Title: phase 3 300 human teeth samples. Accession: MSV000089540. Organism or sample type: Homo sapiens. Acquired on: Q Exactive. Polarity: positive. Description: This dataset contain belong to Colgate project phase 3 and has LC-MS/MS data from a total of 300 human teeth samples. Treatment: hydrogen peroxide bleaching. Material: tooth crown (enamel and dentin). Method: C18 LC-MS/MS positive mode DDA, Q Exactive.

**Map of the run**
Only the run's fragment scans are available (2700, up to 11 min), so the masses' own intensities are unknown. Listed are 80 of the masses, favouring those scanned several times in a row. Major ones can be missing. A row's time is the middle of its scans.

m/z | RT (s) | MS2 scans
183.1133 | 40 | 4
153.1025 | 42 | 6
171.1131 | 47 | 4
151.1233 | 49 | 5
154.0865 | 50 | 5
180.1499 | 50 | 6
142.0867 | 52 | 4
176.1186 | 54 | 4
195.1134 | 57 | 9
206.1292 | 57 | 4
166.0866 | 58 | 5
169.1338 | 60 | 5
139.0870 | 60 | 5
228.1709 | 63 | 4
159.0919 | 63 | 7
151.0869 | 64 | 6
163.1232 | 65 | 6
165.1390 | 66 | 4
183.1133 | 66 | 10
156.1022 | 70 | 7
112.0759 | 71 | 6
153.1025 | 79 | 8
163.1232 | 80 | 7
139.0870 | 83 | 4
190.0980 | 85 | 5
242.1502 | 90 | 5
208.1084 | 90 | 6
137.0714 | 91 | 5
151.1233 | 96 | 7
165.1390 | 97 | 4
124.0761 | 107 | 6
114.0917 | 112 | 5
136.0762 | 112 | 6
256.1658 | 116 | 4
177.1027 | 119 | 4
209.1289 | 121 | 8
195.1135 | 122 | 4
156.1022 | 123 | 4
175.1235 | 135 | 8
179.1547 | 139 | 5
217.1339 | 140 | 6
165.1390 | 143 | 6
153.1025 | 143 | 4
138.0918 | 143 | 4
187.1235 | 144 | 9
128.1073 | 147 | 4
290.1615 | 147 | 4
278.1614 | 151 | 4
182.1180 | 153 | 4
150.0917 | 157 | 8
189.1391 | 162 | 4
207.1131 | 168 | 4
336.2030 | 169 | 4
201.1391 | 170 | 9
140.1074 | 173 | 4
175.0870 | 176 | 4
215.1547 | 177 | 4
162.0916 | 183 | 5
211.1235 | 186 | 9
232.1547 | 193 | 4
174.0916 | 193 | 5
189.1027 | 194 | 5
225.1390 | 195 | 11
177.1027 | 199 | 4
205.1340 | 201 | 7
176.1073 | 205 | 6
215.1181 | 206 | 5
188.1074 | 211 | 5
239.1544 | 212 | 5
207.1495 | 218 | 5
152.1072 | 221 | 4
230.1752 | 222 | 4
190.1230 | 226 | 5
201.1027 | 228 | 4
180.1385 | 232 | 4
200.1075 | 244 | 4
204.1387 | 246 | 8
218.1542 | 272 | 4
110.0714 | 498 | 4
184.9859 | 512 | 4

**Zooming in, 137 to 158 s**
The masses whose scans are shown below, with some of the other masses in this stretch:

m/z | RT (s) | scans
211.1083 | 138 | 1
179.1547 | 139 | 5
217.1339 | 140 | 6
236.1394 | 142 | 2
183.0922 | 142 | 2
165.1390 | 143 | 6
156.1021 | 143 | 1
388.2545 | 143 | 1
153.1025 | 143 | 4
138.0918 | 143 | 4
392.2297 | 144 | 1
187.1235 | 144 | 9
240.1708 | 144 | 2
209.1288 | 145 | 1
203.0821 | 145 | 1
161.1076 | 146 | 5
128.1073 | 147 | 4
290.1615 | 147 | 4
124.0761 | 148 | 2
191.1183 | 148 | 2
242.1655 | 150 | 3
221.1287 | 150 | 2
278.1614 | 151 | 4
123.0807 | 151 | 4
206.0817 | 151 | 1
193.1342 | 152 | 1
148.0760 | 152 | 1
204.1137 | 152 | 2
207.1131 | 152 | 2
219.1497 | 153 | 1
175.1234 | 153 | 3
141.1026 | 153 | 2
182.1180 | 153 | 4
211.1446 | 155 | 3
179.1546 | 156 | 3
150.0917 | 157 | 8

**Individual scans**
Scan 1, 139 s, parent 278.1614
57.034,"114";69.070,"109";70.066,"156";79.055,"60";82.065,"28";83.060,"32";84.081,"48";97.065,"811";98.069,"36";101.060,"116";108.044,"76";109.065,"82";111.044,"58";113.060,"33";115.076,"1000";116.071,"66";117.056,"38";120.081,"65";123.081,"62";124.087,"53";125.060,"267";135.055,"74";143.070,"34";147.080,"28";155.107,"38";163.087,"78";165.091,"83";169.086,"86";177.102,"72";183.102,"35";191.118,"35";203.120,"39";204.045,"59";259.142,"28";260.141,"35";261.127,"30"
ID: Tentative formulas, best first: C13H20N5O2+ 0.41. Low-mass fragments fit 163.087 C9H11N2O+, 124.087 C6H10N3+, 120.081 C8H10N+, 116.071 C5H10NO2+, 115.076 C6H11O2+, 101.060 C5H9O2+, 97.065 C6H9O+, 79.055 C6H7+, 70.066 C4H8N+, 69.070 C5H9+, 57.034 C3H5O+. Often a marker: 70.066 (proline immonium); isomers are possible.

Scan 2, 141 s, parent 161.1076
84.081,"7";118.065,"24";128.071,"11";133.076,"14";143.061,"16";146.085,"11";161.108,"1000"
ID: C10H13N2+; most likely C10H12N2 as [M+H]+. No structure assigned.
Peaks:
  84.081 C5H10N+ (loss of C5H3N)
  118.065 C8H8N+ (loss of C2H5N)
  133.076 C8H9N2+ (loss of C2H4)
  146.085 C9H10N2+•
  161.108 C10H13N2+ (precursor)
Possible structures for C10H12N2 [M+H]+ (probability):
  3-(1-methyl-2,3-dihydropyrrol-5-yl)pyridine, CN1CCC=C1c1cccnc1 15%
  1-methyl-2,3-dihydroquinolin-4-imine, CN1CCC(=N)c2ccccc21 6%
  8-ethyl-4,8-diazabicyclo[5.3.0]deca-1(7),2,4,5-tetraene, CCN1CCC2=C1C=C=NC=C2 5%
  not listed 74%

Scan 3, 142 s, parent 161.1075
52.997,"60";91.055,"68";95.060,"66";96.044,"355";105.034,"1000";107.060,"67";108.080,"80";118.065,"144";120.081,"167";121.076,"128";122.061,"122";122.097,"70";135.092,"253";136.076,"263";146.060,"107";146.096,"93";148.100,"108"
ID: Composition C10H13N2+; not identified further. This scan alone may not settle the call. Much of the strong signal is not assigned to this ion.

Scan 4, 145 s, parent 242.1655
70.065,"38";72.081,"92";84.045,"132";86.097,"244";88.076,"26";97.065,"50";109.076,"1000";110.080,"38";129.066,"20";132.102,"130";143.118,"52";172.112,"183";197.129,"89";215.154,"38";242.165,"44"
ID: Tentative formulas, best first: C15H20N3+ 0.69. If right, neutral C15H19N3, [M+H]+. If C15H20N3+: assigned product ions: 172.112 C12H14N+, 109.076 C6H9N2+, 86.097 C5H12N+, 72.081 C4H10N+.

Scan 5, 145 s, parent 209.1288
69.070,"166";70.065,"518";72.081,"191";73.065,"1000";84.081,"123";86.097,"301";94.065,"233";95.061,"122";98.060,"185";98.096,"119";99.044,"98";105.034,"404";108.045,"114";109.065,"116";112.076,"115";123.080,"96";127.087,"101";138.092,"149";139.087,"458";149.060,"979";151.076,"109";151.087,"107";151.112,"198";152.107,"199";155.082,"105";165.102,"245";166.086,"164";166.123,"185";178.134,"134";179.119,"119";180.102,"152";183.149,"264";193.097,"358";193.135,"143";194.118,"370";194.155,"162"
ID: Tentative composition C11H17N2O2+. This scan alone may not settle the call.
Peaks:
  69.070 C5H9+
  70.065 C4H8N+
  72.081 C4H10N+
  73.065 C4H9O+
  84.081 C5H10N+
  86.097 C5H12N+
  94.065 C6H8N+
  95.061 C5H7N2+
  98.060 C5H8NO+
  98.096 C6H12N+
  99.044 C5H7O2+
  105.034 C7H5O+
  108.045 C6H6NO+
  109.065 C7H9O+
  112.076 C6H10NO+ (loss of C5H7NO)
  123.080 C8H11O+ (loss of C3H6N2O)
  127.087 C6H11N2O+ (loss of C5H6O)
  138.092 C8H12NO+ (loss of C3H5NO)
  139.087 C7H11N2O+ (loss of C4H6O)
  149.060 C9H9O2+ (loss of C2H8N2)
  151.076 C9H11O2+ (loss of C2H6N2)
  151.087 C8H11N2O+ (loss of C3H6O)
  151.112 C10H15O+ (loss of CH2N2O)
  152.107 C9H14NO+ (loss of C2H3NO)
  155.082 C7H11N2O2+ (loss of C4H6)
  165.102 C9H13N2O+ (loss of C2H4O)
  166.086 C9H12NO2+ (loss of C2H5N)
  166.123 C10H16NO+ (loss of HNCO)
  179.119 C10H15N2O+ (loss of CH2O)
  180.102 C10H14NO2+ (loss of CH3N)
  193.097 C10H13N2O2+ (loss of CH4)

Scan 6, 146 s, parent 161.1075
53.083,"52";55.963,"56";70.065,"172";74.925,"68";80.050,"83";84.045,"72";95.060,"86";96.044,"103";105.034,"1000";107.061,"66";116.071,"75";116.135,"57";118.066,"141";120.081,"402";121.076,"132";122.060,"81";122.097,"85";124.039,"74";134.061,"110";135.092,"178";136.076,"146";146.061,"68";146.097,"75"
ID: Tentative composition C10H13N2+. This scan alone may not settle the call. Much of the strong signal is not assigned to this ion.

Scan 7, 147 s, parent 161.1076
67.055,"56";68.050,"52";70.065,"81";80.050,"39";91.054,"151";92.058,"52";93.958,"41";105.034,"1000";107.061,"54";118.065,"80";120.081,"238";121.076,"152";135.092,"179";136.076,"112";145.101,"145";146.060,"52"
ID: Tentative composition C10H13N2+. This scan alone may not settle the call. Much of the strong signal is not assigned to this ion.

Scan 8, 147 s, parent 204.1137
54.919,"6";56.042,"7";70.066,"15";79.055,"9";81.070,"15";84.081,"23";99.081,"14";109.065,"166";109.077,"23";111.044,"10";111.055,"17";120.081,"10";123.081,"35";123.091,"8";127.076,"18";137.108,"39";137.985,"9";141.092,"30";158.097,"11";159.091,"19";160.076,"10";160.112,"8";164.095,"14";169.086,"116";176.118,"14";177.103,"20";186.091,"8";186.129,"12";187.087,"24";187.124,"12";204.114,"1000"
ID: Tentative composition C11H14N3O+. This scan alone may not settle the call.
Peaks:
  70.066 C4H8N+
  79.055 C6H7+
  81.070 C6H9+
  84.081 C5H10N+
  99.081 C6H11O+
  109.065 C7H9O+ (loss of C4H5N3)
  109.077 C6H9N2+ (loss of C5H5NO)
  111.055 C5H7N2O+ (loss of C6H7N)
  120.081 C8H10N+ (loss of C3H4N2O)
  123.081 C8H11O+ (loss of C3H3N3)
  123.091 C7H11N2+ (loss of C4H3NO)
  137.108 C8H13N2+ (loss of C3HNO)
  160.076 C10H10NO+ (loss of CH4N2)
  176.118 C10H14N3+ (loss of CO)
  177.103 C10H13N2O+ (loss of HCN)
  187.087 C11H11N2O+ (loss of NH3)
  204.114 C11H14N3O+ (precursor)

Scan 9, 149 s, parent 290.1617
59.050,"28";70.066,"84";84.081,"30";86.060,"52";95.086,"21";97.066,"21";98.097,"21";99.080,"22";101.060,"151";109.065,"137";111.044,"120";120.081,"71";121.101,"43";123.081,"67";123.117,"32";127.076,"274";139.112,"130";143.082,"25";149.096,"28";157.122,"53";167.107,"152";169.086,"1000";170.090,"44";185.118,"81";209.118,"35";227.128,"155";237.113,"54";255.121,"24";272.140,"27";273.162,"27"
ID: Low-mass fragments fit 139.112 C9H15O+, 127.076 C7H11O2+, 123.081 C8H11O+, 120.081 C8H10N+, 111.044 C6H7O2+, 109.065 C7H9O+, 101.060 C5H9O2+, 86.060 C4H8NO+, 70.066 C4H8N+.

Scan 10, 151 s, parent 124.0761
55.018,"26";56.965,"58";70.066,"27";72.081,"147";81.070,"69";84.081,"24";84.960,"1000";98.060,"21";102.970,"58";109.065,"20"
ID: Tentative composition C7H10NO+. This scan alone may not settle the call. Much of the strong signal is not assigned to this ion.

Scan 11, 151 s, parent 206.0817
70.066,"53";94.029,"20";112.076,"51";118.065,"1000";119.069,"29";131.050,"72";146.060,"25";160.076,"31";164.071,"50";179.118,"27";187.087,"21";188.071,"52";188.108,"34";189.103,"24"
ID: C11H12NO3+; most likely C11H11NO3 as [M+H]+. No structure assigned.
Peaks:
  70.066 C4H8N+
  118.065 C8H8N+ (loss of C3H4O3)
  131.050 C9H7O+ (loss of C2H5NO2)
  164.071 C9H10NO2+ (loss of C2H2O)
  188.071 C11H10NO2+ (loss of H2O)

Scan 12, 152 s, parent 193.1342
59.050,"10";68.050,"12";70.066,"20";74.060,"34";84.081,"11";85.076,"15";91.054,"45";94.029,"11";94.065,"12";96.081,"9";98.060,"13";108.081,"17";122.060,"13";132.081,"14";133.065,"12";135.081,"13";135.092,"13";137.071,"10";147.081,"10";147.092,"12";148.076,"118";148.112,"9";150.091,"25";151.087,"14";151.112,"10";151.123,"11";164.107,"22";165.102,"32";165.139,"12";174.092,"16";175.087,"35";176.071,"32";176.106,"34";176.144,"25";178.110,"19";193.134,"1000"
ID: Tentative composition C11H17N2O+.
Peaks:
  59.050 C3H7O+
  68.050 C4H6N+
  70.066 C4H8N+
  74.060 C3H8NO+
  84.081 C5H10N+
  85.076 C4H9N2+
  91.054 C7H7+
  94.029 C5H4NO+ (loss of C6H13N)
  94.065 C6H8N+ (loss of C5H9NO)
  96.081 C6H10N+ (loss of C5H7NO)
  98.060 C5H8NO+ (loss of C6H9N)
  108.081 C7H10N+ (loss of C4H7NO)
  122.060 C7H8NO+ (loss of C4H9N)
  132.081 C9H10N+ (loss of C2H7NO)
  133.065 C9H9O+ (loss of C2H8N2)
  135.081 C9H11O+ (loss of C2H6N2)
  135.092 C8H11N2+ (loss of C3H6O)
  137.071 C7H9N2O+ (loss of C4H8)
  147.081 C10H11O+ (loss of CH6N2)
  147.092 C9H11N2+ (loss of C2H6O)
  148.076 C9H10NO+ (loss of C2H7N)
  148.112 C10H14N+ (loss of CH3NO)
  150.091 C9H12NO+ (loss of C2H5N)
  151.087 C8H11N2O+ (loss of C3H6)
  151.112 C10H15O+ (loss of CH2N2)
  151.123 C9H15N2+ (loss of C2H2O)
  164.107 C10H14NO+ (loss of CH3N)
  165.102 C9H13N2O+ (loss of C2H4)
  165.139 C10H17N2+ (loss of CO)
  178.110 C10H14N2O+•
  193.134 C11H17N2O+ (precursor)

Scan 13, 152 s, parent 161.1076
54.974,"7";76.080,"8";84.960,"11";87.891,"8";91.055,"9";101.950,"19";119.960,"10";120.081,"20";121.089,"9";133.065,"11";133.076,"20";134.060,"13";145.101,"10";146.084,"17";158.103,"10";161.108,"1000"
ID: Tentative composition C10H13N2+.

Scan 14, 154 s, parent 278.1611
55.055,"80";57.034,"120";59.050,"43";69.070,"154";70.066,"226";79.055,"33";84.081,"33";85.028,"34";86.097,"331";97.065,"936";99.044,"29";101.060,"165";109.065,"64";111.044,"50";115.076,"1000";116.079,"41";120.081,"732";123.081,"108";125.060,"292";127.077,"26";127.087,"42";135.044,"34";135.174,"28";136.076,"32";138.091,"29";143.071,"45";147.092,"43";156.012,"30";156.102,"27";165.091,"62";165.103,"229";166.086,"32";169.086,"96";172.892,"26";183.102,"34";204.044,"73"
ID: Tentative composition C12H24NO6+. This scan alone may not settle the call.
Peaks:
  55.055 C4H7+
  57.034 C3H5O+
  59.050 C3H7O+
  69.070 C5H9+
  97.065 C6H9O+
  101.060 C5H9O2+
  109.065 C7H9O+
  111.044 C6H7O2+
  115.076 C6H11O2+
  123.081 C8H11O+
  125.060 C7H9O2+
  143.071 C7H11O3+
  165.091 C10H13O2+
  169.086 C9H13O3+

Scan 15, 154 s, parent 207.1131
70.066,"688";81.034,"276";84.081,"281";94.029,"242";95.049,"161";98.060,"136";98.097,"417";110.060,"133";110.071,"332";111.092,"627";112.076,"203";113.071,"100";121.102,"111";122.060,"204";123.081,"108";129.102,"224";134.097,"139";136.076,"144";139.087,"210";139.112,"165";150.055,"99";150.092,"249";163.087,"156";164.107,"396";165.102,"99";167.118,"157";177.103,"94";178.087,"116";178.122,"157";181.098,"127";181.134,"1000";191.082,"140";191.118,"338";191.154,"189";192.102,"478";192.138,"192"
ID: C11H15N2O2+; most likely C11H14N2O2 as [M+H]+. No structure assigned. This scan alone may not settle the call.
Peaks:
  70.066 C4H8N+
  81.034 C5H5O+
  84.081 C5H10N+
  94.029 C5H4NO+
  95.049 C6H7O+
  98.060 C5H8NO+
  98.097 C6H12N+
  110.060 C6H8NO+ (loss of C5H7NO)
  111.092 C6H11N2+ (loss of C5H4O2)
  112.076 C6H10NO+ (loss of C5H5NO)
  113.071 C5H9N2O+ (loss of C6H6O)
  121.102 C9H13+ (loss of C2H2N2O2)
  122.060 C7H8NO+ (loss of C4H7NO)
  123.081 C8H11O+ (loss of C3H4N2O)
  134.097 C9H12N+ (loss of C2H3NO2)
  136.076 C8H10NO+ (loss of C3H5NO)
  139.087 C7H11N2O+ (loss of C4H4O)
  139.112 C9H15O+ (loss of C2N2O)
  150.055 C8H8NO2+ (loss of C3H7N)
  150.092 C9H12NO+ (loss of C2H3NO)
  163.087 C9H11N2O+ (loss of C2H4O)
  164.107 C10H14NO+ (loss of HNCO)
  165.102 C9H13N2O+ (loss of C2H2O)
  177.103 C10H13N2O+ (loss of CH2O)
  178.087 C10H12NO2+ (loss of CH3N)
  181.098 C9H13N2O2+ (loss of C2H2)
  191.082 C10H11N2O2+ (loss of CH4)

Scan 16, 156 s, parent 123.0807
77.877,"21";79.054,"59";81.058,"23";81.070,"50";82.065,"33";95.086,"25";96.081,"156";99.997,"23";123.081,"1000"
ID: C8H11O+; most likely C8H10O as [M+H]+. No structure assigned.

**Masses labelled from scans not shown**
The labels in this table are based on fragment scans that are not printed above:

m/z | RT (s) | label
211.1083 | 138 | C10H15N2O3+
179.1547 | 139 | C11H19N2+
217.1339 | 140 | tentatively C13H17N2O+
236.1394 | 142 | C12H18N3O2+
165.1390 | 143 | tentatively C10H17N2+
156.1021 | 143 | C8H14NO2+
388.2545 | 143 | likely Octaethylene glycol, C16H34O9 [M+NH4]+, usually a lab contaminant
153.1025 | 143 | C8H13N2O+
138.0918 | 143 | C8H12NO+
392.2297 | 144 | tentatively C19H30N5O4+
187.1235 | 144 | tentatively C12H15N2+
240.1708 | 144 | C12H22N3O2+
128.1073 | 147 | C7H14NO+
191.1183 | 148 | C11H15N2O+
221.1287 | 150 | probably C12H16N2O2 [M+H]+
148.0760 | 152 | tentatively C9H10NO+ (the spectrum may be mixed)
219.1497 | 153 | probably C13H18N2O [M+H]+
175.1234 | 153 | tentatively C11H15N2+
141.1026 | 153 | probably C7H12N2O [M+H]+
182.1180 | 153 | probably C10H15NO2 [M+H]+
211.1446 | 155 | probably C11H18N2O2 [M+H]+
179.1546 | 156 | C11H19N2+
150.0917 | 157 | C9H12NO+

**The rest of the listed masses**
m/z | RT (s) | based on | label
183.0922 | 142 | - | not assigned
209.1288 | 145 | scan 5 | tentatively C11H17N2O2+
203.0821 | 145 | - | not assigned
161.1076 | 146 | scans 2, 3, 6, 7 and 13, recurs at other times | probably C10H12N2 [M+H]+ (perhaps background, or a peak's tail)
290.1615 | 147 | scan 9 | not assigned
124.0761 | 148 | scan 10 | tentatively C7H10NO+ (the spectrum may be mixed)
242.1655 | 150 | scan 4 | not assigned
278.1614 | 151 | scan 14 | tentatively C12H24NO6+
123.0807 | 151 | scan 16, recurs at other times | probably C8H10O [M+H]+ (perhaps background, or a peak's tail)
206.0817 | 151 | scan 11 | probably C11H11NO3 [M+H]+
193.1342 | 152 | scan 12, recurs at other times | tentatively C11H17N2O+ (perhaps background, or a peak's tail)
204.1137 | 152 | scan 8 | tentatively C11H14N3O+
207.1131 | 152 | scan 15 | probably C11H14N2O2 [M+H]+